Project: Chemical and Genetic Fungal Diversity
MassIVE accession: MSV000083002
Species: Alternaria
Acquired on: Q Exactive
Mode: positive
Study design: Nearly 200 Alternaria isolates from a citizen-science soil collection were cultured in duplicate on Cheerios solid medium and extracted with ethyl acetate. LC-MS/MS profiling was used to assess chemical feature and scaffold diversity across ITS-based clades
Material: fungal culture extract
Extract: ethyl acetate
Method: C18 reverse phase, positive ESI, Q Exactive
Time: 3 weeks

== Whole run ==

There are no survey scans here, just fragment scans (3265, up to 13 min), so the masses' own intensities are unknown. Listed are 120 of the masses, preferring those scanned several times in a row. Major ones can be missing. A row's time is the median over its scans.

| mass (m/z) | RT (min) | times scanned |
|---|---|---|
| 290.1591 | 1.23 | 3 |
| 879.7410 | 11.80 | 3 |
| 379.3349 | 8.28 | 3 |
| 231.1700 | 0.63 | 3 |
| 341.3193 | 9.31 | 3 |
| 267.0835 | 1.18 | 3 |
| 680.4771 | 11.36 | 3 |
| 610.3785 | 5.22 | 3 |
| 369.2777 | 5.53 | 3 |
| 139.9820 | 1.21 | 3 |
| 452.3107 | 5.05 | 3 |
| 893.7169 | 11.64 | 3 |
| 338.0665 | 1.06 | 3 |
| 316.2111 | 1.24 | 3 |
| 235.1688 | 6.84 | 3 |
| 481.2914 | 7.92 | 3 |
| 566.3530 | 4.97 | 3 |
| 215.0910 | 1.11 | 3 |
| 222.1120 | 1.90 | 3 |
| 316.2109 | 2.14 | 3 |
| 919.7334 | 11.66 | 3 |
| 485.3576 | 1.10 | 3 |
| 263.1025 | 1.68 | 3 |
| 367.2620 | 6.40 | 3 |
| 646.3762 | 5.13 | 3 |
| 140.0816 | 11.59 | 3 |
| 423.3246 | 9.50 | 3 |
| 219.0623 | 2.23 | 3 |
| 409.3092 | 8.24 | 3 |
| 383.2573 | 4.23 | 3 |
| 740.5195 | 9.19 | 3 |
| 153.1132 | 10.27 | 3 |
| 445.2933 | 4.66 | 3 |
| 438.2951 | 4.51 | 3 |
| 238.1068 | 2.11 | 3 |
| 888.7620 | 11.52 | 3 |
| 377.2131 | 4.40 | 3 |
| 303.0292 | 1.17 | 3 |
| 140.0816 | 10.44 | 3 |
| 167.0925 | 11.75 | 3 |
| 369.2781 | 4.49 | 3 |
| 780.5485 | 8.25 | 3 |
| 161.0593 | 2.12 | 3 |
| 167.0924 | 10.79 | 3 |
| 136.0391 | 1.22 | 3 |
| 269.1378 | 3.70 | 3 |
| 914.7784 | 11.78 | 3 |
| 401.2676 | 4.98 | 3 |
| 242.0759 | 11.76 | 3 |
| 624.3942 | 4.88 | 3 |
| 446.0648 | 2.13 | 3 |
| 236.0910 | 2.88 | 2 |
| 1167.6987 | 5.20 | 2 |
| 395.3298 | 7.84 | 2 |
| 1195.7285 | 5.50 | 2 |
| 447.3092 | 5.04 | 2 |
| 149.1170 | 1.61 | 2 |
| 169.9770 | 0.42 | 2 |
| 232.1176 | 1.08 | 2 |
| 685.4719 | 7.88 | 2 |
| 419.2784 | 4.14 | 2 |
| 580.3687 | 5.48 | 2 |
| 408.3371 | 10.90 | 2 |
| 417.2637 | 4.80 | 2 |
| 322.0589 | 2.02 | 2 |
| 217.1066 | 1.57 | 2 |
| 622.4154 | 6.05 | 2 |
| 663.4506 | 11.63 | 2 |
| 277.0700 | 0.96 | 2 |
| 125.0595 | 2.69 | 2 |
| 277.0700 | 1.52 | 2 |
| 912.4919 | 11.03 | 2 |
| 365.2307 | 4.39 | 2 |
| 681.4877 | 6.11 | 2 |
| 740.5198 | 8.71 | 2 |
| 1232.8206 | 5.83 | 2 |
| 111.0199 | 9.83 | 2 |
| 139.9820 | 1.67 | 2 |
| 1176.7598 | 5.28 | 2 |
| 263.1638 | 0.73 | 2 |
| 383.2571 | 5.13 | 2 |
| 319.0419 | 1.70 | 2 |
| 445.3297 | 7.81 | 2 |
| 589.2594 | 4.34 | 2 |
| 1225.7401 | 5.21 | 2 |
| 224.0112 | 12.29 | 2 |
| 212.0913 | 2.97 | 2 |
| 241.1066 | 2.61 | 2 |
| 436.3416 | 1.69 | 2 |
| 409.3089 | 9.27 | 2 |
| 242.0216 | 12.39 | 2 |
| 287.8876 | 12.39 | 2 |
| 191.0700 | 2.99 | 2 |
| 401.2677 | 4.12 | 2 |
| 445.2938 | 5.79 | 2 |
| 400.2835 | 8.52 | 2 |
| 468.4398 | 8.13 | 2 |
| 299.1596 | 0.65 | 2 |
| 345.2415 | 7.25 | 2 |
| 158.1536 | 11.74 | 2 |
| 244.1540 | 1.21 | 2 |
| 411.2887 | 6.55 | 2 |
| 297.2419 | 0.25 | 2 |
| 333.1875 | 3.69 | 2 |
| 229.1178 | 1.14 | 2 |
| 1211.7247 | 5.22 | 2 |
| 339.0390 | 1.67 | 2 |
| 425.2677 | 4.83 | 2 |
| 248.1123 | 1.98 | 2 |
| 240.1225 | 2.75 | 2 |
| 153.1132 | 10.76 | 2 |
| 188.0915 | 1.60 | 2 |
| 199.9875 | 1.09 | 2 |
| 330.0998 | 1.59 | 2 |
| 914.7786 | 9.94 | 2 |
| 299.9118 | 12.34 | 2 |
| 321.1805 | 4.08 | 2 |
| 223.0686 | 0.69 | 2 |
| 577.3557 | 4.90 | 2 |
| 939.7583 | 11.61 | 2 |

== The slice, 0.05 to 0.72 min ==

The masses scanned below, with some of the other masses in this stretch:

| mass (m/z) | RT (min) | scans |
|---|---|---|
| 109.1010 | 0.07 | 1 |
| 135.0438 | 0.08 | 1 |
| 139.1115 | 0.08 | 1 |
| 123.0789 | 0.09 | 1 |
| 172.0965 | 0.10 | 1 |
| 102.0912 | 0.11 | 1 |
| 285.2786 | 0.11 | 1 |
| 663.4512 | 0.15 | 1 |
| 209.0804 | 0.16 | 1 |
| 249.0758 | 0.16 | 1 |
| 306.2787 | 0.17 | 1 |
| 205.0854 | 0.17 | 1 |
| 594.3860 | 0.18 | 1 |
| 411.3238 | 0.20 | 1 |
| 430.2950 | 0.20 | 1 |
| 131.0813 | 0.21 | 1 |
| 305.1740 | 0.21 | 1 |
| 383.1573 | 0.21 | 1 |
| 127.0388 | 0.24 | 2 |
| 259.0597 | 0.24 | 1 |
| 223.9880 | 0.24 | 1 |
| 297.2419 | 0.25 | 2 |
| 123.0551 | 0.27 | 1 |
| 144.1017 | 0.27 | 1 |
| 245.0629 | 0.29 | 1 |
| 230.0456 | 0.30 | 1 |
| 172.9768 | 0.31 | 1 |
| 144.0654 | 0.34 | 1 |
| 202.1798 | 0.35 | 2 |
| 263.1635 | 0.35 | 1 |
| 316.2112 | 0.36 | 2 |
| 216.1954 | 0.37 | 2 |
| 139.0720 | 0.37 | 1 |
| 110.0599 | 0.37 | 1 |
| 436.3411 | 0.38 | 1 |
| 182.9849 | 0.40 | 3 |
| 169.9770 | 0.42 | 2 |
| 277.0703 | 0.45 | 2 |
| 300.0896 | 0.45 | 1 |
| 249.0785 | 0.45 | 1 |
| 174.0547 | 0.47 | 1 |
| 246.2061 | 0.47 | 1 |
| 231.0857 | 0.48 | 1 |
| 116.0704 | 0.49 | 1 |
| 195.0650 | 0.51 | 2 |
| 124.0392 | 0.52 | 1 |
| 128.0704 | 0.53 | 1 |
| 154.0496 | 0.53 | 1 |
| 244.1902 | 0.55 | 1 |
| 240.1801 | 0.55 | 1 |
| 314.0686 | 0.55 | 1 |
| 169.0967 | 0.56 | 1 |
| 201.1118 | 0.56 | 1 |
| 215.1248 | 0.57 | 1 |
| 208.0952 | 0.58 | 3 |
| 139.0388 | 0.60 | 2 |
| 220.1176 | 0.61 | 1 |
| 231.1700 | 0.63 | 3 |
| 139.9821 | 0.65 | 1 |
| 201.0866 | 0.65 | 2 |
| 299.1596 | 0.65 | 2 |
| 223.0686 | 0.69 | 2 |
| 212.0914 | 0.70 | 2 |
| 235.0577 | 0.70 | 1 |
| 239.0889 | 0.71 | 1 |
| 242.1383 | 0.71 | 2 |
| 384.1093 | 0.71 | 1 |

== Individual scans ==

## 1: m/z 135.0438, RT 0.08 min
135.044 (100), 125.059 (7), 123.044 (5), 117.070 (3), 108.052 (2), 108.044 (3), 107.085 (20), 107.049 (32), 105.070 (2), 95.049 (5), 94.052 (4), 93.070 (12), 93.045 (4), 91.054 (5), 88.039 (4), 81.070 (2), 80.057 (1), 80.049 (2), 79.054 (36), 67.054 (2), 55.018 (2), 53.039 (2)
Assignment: Composition C8H7O2+; not identified further. Confidence 1.00.
Annotated peaks:
- 135.044 precursor
- 107.049 C7H7O+ loss of CO
- 91.054 C7H7+ loss of CO2
- 79.054 C6H7+ loss of C2O2
- 55.018 C3H3O+ loss of C5H4O
- 53.039 C4H5+ loss of C4H2O2

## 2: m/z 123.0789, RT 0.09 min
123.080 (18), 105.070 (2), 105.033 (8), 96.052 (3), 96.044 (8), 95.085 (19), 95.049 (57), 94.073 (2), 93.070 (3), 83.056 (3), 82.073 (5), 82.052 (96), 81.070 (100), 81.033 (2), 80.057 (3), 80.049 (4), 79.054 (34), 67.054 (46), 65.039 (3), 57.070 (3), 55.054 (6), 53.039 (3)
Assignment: Composition C8H11O+; not identified further. Confidence 0.92.
Annotated peaks:
- 123.080 precursor
- 95.085 C7H11+ loss of CO
- 95.049 C6H7O+ loss of C2H4
- 81.070 C6H9+ loss of C2H2O
- 79.054 C6H7+ loss of C2H4O
- 67.054 C5H7+ loss of C3H4O
- 55.054 C4H7+ loss of C4H4O

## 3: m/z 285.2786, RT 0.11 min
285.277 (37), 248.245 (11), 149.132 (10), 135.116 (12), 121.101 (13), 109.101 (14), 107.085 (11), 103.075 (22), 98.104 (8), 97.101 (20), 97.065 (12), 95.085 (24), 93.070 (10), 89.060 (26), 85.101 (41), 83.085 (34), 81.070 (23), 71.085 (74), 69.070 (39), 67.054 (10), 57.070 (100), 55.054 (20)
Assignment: Tentatively the lipid FA 16:0 ethyl ester (C18H36O2, [M+H]+). Confidence 0.52.
Annotated peaks:
- 285.277 precursor
- 149.132 C11H17+
- 135.116 C10H15+
- 121.101 C9H13+
- 109.101 C8H13+
- 107.085 C8H11+
- 103.075 C5H11O2+
- 97.101 C7H13+
- 97.065 C6H9O+
- 95.085 C7H11+
- 93.070 C7H9+
- 85.101 C6H13+
- 83.085 C6H11+
- 81.070 C6H9+
- 71.085 C5H11+
- 69.070 C5H9+
- 67.054 C5H7+
- 57.070 C4H9+
- 55.054 C4H7+

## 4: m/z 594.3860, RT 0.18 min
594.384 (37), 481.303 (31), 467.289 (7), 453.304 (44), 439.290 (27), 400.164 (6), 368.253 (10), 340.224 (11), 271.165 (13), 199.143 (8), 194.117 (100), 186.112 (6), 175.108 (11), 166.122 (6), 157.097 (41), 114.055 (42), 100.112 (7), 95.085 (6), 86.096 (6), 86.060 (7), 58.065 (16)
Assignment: Tentatively Destruxin B, CCC(C)C1N=C(O)C2CCCN2C(=O)C(CC(C)C)OC(=O)CCN=C(O)C(C)N(C)C(=O)C(C(C)C)N(C)C1=O or a related isomer (C30H51N5O7, [M+H]+). Confidence 0.50. Class: Peptidomimetics.
Annotated peaks:
- 594.384 precursor
- 467.289 C28H39N2O4+
- 439.290 C22H39N4O5+
- 368.253 C19H34N3O4+
- 271.165 C13H23N2O4+
- 199.143 C10H19N2O2+
- 194.117 C11H16NO2+
- 186.112 C9H16NO3+
- 175.108 C7H15N2O3+
- 166.122 C10H16NO+
- 157.097 C7H13N2O2+
- 114.055 C5H8NO2+
- 100.112 C6H14N+
- 95.085 C7H11+
- 86.096 C5H12N+
- 86.060 C4H8NO+
- 58.065 C3H8N+

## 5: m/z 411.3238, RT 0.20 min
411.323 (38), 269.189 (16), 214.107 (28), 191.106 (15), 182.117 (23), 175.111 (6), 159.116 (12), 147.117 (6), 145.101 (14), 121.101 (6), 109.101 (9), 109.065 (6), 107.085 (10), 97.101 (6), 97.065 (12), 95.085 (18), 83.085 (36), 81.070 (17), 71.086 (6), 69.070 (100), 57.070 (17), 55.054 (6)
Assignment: Composition C28H43O2+; not identified further. Confidence 1.00. Class: Steroids and steroid derivatives.
Annotated peaks:
- 411.323 precursor
- 269.189 C19H25O+
- 191.106 C12H15O2+
- 175.111 C12H15O+
- 159.116 C12H15+
- 147.117 C11H15+
- 145.101 C11H13+
- 121.101 C9H13+
- 109.101 C8H13+
- 109.065 C7H9O+
- 107.085 C8H11+
- 97.101 C7H13+
- 97.065 C6H9O+
- 95.085 C7H11+
- 83.085 C6H11+
- 81.070 C6H9+
- 71.086 C5H11+
- 69.070 C5H9+
- 57.070 C4H9+
- 55.054 C4H7+

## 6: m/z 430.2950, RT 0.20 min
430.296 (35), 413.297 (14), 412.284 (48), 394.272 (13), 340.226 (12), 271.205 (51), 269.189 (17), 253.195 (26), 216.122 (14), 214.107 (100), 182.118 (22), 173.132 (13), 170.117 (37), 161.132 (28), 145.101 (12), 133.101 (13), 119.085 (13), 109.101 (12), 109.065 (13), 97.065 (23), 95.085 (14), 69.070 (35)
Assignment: Composition C26H40NO4+; not identified further. Confidence 1.00.
Annotated peaks:
- 430.296 precursor
- 412.284 C26H38NO3+ loss of H2O
- 394.272 C26H36NO2+ loss of 2 H2O
- 340.226 C22H30NO2+ loss of C4H10O2
- 271.205 C19H27O+
- 269.189 C19H25O+
- 253.195 C19H25+
- 216.122 C10H18NO4+
- 214.107 C10H16NO4+
- 182.118 C10H16NO2+
- 173.132 C13H17+
- 170.117 C9H16NO2+
- 161.132 C12H17+
- 145.101 C11H13+
- 133.101 C10H13+
- 119.085 C9H11+
- 109.101 C8H13+
- 109.065 C7H9O+
- 97.065 C6H9O+
- 95.085 C7H11+
- 69.070 C5H9+

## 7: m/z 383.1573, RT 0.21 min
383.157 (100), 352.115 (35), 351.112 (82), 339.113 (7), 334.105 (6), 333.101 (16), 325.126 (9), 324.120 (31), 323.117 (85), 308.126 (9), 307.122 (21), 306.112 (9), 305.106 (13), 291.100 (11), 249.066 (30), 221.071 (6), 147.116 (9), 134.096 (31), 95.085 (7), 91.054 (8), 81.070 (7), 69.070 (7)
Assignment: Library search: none. No formula scored well. By mass alone: 147.116 C11H15+, 134.096 C9H12N+, 95.085 C7H11+, 91.054 C7H7+, 81.070 C6H9+, 69.070 C5H9+.

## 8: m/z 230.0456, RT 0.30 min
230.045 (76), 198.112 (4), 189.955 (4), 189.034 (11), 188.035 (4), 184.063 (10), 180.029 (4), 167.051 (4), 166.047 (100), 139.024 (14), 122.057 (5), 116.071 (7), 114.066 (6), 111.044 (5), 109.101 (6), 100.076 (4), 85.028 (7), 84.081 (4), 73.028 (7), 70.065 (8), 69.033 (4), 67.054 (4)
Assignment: C7H13NNaO4S+; most likely C7H13NO4S as [M+Na]+. No structure assigned. Confidence 0.95.
Annotated peaks:
- 230.045 precursor
- 188.035 C5H11NNaO3S+ loss of C2H2O
- 166.047 C6H9NNaO3+ loss of CH4OS
- 122.057 C5H9NNaO+
- 116.071 C5H10NO2+
- 111.044 C6H7O2+
- 100.076 C5H10NO+
- 85.028 C4H5O2+
- 84.081 C5H10N+
- 73.028 C3H5O2+
- 70.065 C4H8N+
- 69.033 C4H5O+
- 67.054 C5H7+
Chance of each structure for C7H13NO4S [M+Na]+:
- N-Acetylmethionine sulfoxide, CC(=O)NC(CCS(C)=O)C(=O)O: 0.29
- none of these: 0.71

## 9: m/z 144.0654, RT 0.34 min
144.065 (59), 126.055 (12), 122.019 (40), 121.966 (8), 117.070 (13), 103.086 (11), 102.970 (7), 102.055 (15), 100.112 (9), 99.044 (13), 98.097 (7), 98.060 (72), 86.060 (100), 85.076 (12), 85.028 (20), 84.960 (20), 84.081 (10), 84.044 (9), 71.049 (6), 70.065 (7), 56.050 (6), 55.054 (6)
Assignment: Composition C6H10NO3+; not identified further. Possibly formed in the source. Confidence 0.99.
Annotated peaks:
- 144.065 precursor
- 126.055 C6H8NO2+ loss of H2O
- 102.055 C4H8NO2+ loss of C2H2O
- 99.044 C5H7O2+ loss of CH3NO
- 98.060 C5H8NO+ loss of CH2O2
- 86.060 C4H8NO+ loss of C2H2O2
- 85.028 C4H5O2+ loss of C2H5NO
- 84.044 C4H6NO+ loss of C2H4O2
- 71.049 C4H7O+ loss of C2H3NO2
- 70.065 C4H8N+ loss of C2H2O3
- 56.050 C3H6N+ loss of C3H4O3
- 55.054 C4H7+ loss of C2H3NO3

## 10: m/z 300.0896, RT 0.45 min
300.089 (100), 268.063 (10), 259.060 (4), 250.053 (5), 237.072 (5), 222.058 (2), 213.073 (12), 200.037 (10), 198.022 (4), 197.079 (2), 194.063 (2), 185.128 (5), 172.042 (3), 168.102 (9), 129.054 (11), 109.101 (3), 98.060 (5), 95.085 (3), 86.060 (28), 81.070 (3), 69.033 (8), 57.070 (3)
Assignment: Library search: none. No formula scored well. Neutral losses: CH4O to 268.063. By mass alone: 129.054 C6H9O3+, 109.101 C8H13+, 98.060 C5H8NO+, 95.085 C7H11+, 86.060 C4H8NO+, 81.070 C6H9+, 69.033 C4H5O+, 57.070 C4H9+.

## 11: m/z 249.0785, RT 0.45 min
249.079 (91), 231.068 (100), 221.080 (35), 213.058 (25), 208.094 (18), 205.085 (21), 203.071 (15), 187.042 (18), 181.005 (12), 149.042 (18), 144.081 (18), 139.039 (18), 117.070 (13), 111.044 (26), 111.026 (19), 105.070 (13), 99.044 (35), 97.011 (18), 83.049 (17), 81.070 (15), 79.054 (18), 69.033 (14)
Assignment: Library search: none. No formula scored well. Neutral losses: H2O to 231.068, 2 H2O to 213.058. By mass alone: 144.081 C10H10N+, 117.070 C9H9+, 111.044 C6H7O2+, 105.070 C8H9+, 99.044 C5H7O2+, 83.049 C5H7O+, 81.070 C6H9+, 79.054 C6H7+, 69.033 C4H5O+.

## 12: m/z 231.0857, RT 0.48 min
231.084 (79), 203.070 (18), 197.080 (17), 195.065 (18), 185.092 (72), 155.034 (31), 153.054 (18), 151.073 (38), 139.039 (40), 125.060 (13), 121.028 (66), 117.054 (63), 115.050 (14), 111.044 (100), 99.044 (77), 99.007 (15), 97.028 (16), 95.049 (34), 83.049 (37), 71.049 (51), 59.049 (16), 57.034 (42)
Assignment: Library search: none. No formula scored well. Neutral losses: 2 H2O to 195.065, C5H8O4 to 99.044. By mass alone: 155.034 C7H7O4+, 153.054 C8H9O3+, 139.039 C7H7O3+, 125.060 C7H9O2+, 117.054 C5H9O3+, 115.050 C4H7N2O2+, 111.044 C6H7O2+, 99.044 C5H7O2+, 99.007 C4H3O3+, 97.028 C5H5O2+, 95.049 C6H7O+, 83.049 C5H7O+, 71.049 C4H7O+, 59.049 C3H7O+, 57.034 C3H5O+.

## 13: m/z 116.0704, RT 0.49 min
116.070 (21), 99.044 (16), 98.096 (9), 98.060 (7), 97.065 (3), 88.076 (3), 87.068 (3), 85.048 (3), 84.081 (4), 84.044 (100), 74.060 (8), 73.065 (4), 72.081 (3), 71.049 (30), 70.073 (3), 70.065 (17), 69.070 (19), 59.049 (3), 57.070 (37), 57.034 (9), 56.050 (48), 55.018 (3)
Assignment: Composition C5H10NO2+; not identified further. Confidence 1.00.
Annotated peaks:
- 116.070 precursor
- 99.044 C5H7O2+ loss of NH3
- 98.060 C5H8NO+ loss of H2O
- 84.044 C4H6NO+ loss of CH4O
- 74.060 C3H8NO+ loss of C2H2O
- 71.049 C4H7O+ loss of CH3NO
- 70.065 C4H8N+ loss of CH2O2
- 57.070 C4H9+ loss of CHNO2
- 57.034 C3H5O+ loss of C2H5NO
- 56.050 C3H6N+ loss of C2H4O2

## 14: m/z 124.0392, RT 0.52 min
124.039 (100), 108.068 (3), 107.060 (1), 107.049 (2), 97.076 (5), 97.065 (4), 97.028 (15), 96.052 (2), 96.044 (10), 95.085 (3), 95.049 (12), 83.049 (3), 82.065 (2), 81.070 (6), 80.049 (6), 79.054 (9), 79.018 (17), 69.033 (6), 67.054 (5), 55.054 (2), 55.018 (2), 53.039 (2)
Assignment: Tentatively nicotinic acid, O=C(O)c1cccnc1 (C6H5NO2, [M+H]+). A better scan would help confirm this. Confidence 0.67.
Annotated peaks:
- 124.039 precursor
- 97.028 C5H5O2+ loss of HCN
- 96.044 C5H6NO+ loss of CO
- 80.049 C5H6N+ loss of CO2
- 79.018 C5H3O+ loss of CH3NO
- 69.033 C4H5O+ loss of C2HNO
- 55.018 C3H3O+ loss of C3H3NO
- 53.039 C4H5+ loss of C2HNO2
Chance of each structure for C6H5NO2 [M+H]+:
- nicotinic acid, O=C(O)c1cccnc1: 0.67
- Isonicotinic acid, O=C(O)c1ccncc1: 0.06
- none of these: 0.27

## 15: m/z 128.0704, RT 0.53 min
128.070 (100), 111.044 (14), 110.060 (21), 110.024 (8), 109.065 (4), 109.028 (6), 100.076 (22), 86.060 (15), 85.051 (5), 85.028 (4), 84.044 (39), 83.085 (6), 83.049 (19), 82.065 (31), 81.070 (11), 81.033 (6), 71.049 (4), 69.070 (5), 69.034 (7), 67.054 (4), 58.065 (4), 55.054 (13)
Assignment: Composition C6H10NO2+; not identified further. Confidence 1.00.
Annotated peaks:
- 128.070 precursor
- 111.044 C6H7O2+ loss of NH3
- 110.060 C6H8NO+ loss of H2O
- 100.076 C5H10NO+ loss of CO
- 86.060 C4H8NO+ loss of C2H2O
- 85.028 C4H5O2+ loss of C2H5N
- 84.044 C4H6NO+ loss of C2H4O
- 83.049 C5H7O+ loss of CH3NO
- 82.065 C5H8N+ loss of CH2O2
- 81.033 C5H5O+ loss of CH5NO
- 71.049 C4H7O+ loss of C2H3NO
- 69.070 C5H9+ loss of CHNO2
- 69.034 C4H5O+ loss of C2H5NO
- 67.054 C5H7+ loss of CH3NO2
- 58.065 C3H8N+ loss of C3H2O2
- 55.054 C4H7+ loss of C2H3NO2

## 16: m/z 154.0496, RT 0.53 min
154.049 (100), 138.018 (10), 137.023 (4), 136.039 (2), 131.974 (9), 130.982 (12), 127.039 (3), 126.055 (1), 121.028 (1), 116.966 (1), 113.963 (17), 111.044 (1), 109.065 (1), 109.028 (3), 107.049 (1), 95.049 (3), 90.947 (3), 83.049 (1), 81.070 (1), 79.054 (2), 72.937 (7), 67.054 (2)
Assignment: Composition C7H8NO3+; not identified further. A better scan would help confirm this.

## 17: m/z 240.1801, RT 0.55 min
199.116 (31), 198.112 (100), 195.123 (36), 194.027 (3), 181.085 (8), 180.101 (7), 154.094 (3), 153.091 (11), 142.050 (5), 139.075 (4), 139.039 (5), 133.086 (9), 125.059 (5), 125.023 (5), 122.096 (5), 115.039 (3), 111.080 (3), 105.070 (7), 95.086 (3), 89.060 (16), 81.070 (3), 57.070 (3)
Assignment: Tentative composition C10H26NO5+. A better scan would help confirm this. Some main peaks are unassigned, so the spectrum may be mixed.

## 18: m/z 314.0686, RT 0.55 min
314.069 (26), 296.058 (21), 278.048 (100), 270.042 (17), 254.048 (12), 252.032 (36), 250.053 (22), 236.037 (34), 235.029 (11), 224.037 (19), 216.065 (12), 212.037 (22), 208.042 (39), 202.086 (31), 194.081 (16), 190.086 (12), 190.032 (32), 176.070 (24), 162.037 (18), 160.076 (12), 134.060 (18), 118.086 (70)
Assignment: C13H16NO6S+; most likely C13H15NO6S as [M+H]+. No structure assigned. Confidence 0.84.
Annotated peaks:
- 314.069 precursor
- 296.058 C13H14NO5S+ loss of H2O
- 278.048 C13H12NO4S+ loss of 2 H2O
- 270.042 C11H12NO5S+ loss of C2H4O
- 254.048 C11H12NO4S+ loss of C2H4O2
- 252.032 C11H10NO4S+ loss of C2H6O2
- 250.053 C12H12NO3S+ loss of CH2O2 + H2O
- 236.037 C11H10NO3S+ loss of C2H6O3
- 235.029 C11H9NO3S+•
- 224.037 C10H10NO3S+ loss of C3H6O3
- 216.065 C12H10NO3+
- 212.037 C9H10NO3S+
- 208.042 C10H10NO2S+
- 202.086 C12H12NO2+
- 194.081 C10H12NO3+
- 190.086 C11H12NO2+
- 190.032 C10H8NOS+
- 176.070 C10H10NO2+
- 162.037 C9H8NS+
- 160.076 C10H10NO+
- 134.060 C8H8NO+
- 118.086 C5H12NO2+

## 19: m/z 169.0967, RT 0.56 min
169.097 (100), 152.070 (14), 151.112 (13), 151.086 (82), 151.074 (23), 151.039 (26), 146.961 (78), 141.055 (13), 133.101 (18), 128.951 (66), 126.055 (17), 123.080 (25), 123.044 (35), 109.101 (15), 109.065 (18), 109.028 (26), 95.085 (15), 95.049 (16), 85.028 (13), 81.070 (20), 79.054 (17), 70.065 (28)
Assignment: Composition C8H13N2O2+; not identified further. Confidence 0.93.
Annotated peaks:
- 169.097 precursor
- 152.070 C8H10NO2+ loss of NH3
- 151.086 C8H11N2O+ loss of H2O
- 126.055 C6H8NO2+ loss of C2H5N
- 123.044 C7H7O2+ loss of CH6N2
- 109.065 C7H9O+ loss of CH4N2O
- 109.028 C6H5O2+ loss of C2H8N2
- 95.085 C7H11+ loss of CH2N2O2
- 95.049 C6H7O+ loss of C2H6N2O
- 85.028 C4H5O2+ loss of C4H8N2
- 81.070 C6H9+ loss of C2H4N2O2
- 79.054 C6H7+ loss of C2H6N2O2
- 70.065 C4H8N+ loss of C4H5NO2

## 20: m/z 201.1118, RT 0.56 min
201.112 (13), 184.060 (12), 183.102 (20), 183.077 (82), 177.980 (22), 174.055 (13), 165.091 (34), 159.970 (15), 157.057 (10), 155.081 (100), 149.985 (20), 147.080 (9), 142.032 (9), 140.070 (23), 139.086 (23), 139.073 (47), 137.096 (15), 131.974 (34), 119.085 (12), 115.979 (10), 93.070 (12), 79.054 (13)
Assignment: Composition C10H17O4+; not identified further. A better scan would help confirm this. Some main peaks are unassigned, so the spectrum may be mixed.

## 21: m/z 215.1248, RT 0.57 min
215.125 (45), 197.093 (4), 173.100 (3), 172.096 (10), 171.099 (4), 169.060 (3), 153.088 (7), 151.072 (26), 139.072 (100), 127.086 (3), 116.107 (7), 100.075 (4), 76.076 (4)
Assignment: Tentatively 2-N,4-N-bis(methoxymethyl)-1,3,5-triazine-2,4,6-triamine, COCNc1nc(N)nc(NCOC)n1 (C7H14N6O2, [M+H]+). Confidence 0.66. Class: Triazines.
Chance of each structure for C7H14N6O2 [M+H]+:
- 2-N,4-N-bis(methoxymethyl)-1,3,5-triazine-2,4,6-triamine, COCNc1nc(N)nc(NCOC)n1: 0.66
- 2-N,2-N-bis(methoxymethyl)-1,3,5-triazine-2,4,6-triamine, COCN(COC)c1nc(N)nc(N)n1: 0.10
- none of these: 0.24

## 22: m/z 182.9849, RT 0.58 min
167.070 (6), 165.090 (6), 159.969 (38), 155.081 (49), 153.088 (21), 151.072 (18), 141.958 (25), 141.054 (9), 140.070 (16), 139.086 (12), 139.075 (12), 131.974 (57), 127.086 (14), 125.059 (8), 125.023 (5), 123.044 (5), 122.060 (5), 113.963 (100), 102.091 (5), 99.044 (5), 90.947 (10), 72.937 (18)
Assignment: Likely iron adduct ion: FeC5H7N2O2+. A better scan would help confirm this. Confidence 0.84.

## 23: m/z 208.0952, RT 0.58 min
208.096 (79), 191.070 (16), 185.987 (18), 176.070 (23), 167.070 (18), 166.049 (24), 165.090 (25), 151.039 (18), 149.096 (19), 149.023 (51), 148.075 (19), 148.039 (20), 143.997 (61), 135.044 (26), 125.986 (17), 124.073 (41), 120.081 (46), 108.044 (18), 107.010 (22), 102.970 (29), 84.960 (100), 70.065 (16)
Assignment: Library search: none. No formula scored well. Neutral losses: NH3 to 191.070, C3H6 to 166.049, HNCO to 165.090, C2H4O2 to 148.075. By mass alone: 149.096 C10H13O+, 120.081 C8H10N+, 108.044 C6H6NO+, 70.065 C4H8N+. Commonly read as 120.081 (phenylalanine immonium), 70.065 (proline immonium), though other structures fit.

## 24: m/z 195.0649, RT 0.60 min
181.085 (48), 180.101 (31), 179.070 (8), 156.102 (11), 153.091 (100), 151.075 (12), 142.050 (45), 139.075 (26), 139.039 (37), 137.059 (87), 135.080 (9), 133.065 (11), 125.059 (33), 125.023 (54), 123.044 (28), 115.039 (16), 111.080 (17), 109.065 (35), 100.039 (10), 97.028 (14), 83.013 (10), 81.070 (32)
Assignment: C10H11O4+; most likely C10H10O4 as [M+H]+. No structure assigned. Confidence 0.80.
Annotated peaks:
- 151.075 C9H11O2+ loss of CO2
- 139.075 C8H11O2+ loss of C2O2
- 139.039 C7H7O3+ loss of C3H4O
- 137.059 C8H9O2+ loss of C2H2O2
- 133.065 C9H9O+ loss of CH2O3
- 125.059 C7H9O2+ loss of C3H2O2
- 125.023 C6H5O3+ loss of C4H6O
- 123.044 C7H7O2+ loss of C3H4O2
- 115.039 C5H7O3+ loss of C5H4O
- 111.080 C7H11O+ loss of C3O3
- 109.065 C7H9O+ loss of C3H2O3
- 97.028 C5H5O2+ loss of C5H6O2
- 83.013 C4H3O2+
- 81.070 C6H9+

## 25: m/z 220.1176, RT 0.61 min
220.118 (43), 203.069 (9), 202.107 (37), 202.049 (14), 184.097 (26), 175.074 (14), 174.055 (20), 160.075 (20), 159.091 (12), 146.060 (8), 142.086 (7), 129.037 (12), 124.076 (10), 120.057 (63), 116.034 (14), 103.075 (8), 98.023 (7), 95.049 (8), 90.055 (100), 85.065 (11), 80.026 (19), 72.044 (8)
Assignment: Tentatively pantothenic acid, CC(C)(CO)C(O)C(=O)NCCC(=O)O (C9H17NO5, [M+H]+). Confidence 0.57.
Annotated peaks:
- 220.118 precursor
- 202.107 C9H16NO4+ loss of H2O
- 184.097 C9H14NO3+ loss of 2 H2O
- 142.086 C7H12NO2+ loss of C2H6O3
- 124.076 C7H10NO+
- 120.057 C8H8O+•
- 116.034 C4H6NO3+
- 103.075 C5H11O2+
- 98.023 C4H4NO2+
- 95.049 C6H7O+
- 90.055 C3H8NO2+
- 85.065 C5H9O+
- 80.026 C5H4O+•
- 72.044 C3H6NO+
Chance of each structure for C9H17NO5 [M+H]+:
- pantothenic acid, CC(C)(CO)C(O)C(=O)NCCC(=O)O: 0.57
- none of these: 0.43

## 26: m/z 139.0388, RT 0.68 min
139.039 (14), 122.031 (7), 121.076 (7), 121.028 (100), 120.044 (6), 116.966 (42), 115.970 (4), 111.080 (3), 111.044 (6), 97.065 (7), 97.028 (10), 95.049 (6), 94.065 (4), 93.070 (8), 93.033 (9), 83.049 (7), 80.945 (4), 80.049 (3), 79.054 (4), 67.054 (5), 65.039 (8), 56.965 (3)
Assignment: C7H7O3+; most likely C7H6O3 as [M+H]+. No structure assigned. Confidence 0.76.
Annotated peaks:
- 139.039 precursor
- 121.028 C7H5O2+ loss of H2O
- 111.044 C6H7O2+ loss of CO
- 97.028 C5H5O2+ loss of C2H2O
- 95.049 C6H7O+ loss of CO2
- 93.033 C6H5O+ loss of CH2O2
- 83.049 C5H7O+ loss of C2O2
- 67.054 C5H7+ loss of C2O3
- 65.039 C5H5+ loss of C2H2O3
Chance of each structure for C7H6O3 [M+H]+:
- 3-(furan-2-yl)prop-2-enoic acid, O=C(O)C=Cc1ccco1: 0.07
- 5-(2-oxopropylidene)furan-2-one, CC(=O)C=C1C=CC(=O)O1: 0.05
- none of these: 0.88

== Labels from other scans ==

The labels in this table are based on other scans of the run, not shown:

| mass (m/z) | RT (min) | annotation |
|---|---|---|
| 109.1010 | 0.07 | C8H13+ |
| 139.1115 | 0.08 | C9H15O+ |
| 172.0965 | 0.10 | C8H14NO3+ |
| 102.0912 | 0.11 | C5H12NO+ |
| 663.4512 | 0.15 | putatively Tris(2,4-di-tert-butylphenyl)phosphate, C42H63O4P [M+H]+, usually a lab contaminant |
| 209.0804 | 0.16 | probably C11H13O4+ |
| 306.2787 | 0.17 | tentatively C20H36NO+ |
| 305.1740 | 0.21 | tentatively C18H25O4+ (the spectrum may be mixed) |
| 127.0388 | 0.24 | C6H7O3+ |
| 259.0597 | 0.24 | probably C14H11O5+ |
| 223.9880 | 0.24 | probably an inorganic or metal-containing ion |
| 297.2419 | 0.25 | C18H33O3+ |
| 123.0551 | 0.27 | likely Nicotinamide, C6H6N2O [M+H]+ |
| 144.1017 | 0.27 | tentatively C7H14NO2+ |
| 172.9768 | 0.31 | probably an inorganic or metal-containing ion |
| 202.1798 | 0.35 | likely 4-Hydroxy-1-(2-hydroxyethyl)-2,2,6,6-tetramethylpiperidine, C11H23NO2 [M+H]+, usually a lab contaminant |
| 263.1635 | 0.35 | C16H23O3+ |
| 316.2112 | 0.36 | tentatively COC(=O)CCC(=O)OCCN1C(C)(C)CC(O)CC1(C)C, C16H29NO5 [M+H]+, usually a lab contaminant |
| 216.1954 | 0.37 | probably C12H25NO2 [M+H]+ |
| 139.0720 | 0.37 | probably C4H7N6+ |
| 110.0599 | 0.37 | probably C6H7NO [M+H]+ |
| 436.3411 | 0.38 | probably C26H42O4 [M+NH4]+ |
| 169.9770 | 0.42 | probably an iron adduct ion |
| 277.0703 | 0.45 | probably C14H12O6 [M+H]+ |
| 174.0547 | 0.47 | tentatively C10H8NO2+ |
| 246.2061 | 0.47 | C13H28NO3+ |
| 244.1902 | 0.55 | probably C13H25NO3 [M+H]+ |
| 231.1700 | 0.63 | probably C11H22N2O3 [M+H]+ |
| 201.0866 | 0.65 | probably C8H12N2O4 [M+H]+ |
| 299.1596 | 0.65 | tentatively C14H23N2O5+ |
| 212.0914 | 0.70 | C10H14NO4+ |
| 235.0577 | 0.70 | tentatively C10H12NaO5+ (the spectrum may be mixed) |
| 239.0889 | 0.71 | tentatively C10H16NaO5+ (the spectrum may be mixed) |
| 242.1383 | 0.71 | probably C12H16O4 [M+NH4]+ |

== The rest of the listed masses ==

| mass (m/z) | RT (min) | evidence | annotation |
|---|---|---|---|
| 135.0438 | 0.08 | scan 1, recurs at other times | C8H7O2+ (perhaps background, or a peak's tail) |
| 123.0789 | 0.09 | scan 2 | C8H11O+ |
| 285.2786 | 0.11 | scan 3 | tentatively FA 16:0 ethyl ester, C18H36O2 [M+H]+ |
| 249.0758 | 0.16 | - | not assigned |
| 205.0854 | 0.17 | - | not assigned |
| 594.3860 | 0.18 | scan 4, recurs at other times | tentatively Destruxin B or an isomer, C30H51N5O7 [M+H]+ (perhaps background, or a peak's tail) |
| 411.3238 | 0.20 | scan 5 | C28H43O2+ |
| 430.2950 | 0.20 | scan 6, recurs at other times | C26H40NO4+ (perhaps background, or a peak's tail) |
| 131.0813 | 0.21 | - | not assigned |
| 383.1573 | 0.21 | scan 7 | not assigned |
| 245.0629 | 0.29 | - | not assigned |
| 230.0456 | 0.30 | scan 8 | probably C7H13NO4S [M+Na]+ |
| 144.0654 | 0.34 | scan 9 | C6H10NO3+ |
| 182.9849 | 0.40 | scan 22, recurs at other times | probably an iron adduct ion (perhaps background, or a peak's tail) |
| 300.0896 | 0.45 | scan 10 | not assigned |
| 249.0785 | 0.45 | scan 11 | not assigned |
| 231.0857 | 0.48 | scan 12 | not assigned |
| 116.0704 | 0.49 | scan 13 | C5H10NO2+ |
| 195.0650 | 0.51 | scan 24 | probably C10H10O4 [M+H]+ |
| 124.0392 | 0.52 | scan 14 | tentatively nicotinic acid, C6H5NO2 [M+H]+ |
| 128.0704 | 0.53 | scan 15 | C6H10NO2+ |
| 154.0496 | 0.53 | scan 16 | probably C7H8NO3+ |
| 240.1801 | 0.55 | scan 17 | tentatively C10H26NO5+ (the spectrum may be mixed) |
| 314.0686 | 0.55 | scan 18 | probably C13H15NO6S [M+H]+ |
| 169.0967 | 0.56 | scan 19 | C8H13N2O2+ |
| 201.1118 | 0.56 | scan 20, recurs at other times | probably C10H17O4+ (the spectrum may be mixed) (perhaps background, or a peak's tail) |
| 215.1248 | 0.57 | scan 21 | tentatively 2-N,4-N-bis(methoxymethyl)-1,3,5-triazine-2,4,6-triamine, C7H14N6O2 [M+H]+, usually a lab contaminant |
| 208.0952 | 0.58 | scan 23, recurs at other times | not assigned (perhaps background, or a peak's tail) |
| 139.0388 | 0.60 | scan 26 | probably C7H6O3 [M+H]+ |
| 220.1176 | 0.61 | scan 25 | tentatively pantothenic acid, C9H17NO5 [M+H]+ |
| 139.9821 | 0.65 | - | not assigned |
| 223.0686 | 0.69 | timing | probably [M+Na]+ of the molecule that gives 201.0866 (C8H12N2O4) |
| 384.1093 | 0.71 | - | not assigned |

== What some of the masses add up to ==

- At 0.65 min, 2 masses probably come from one molecule, C8H12N2O4: 201.0866 [M+H]+ and 223.0686 [M+Na]+.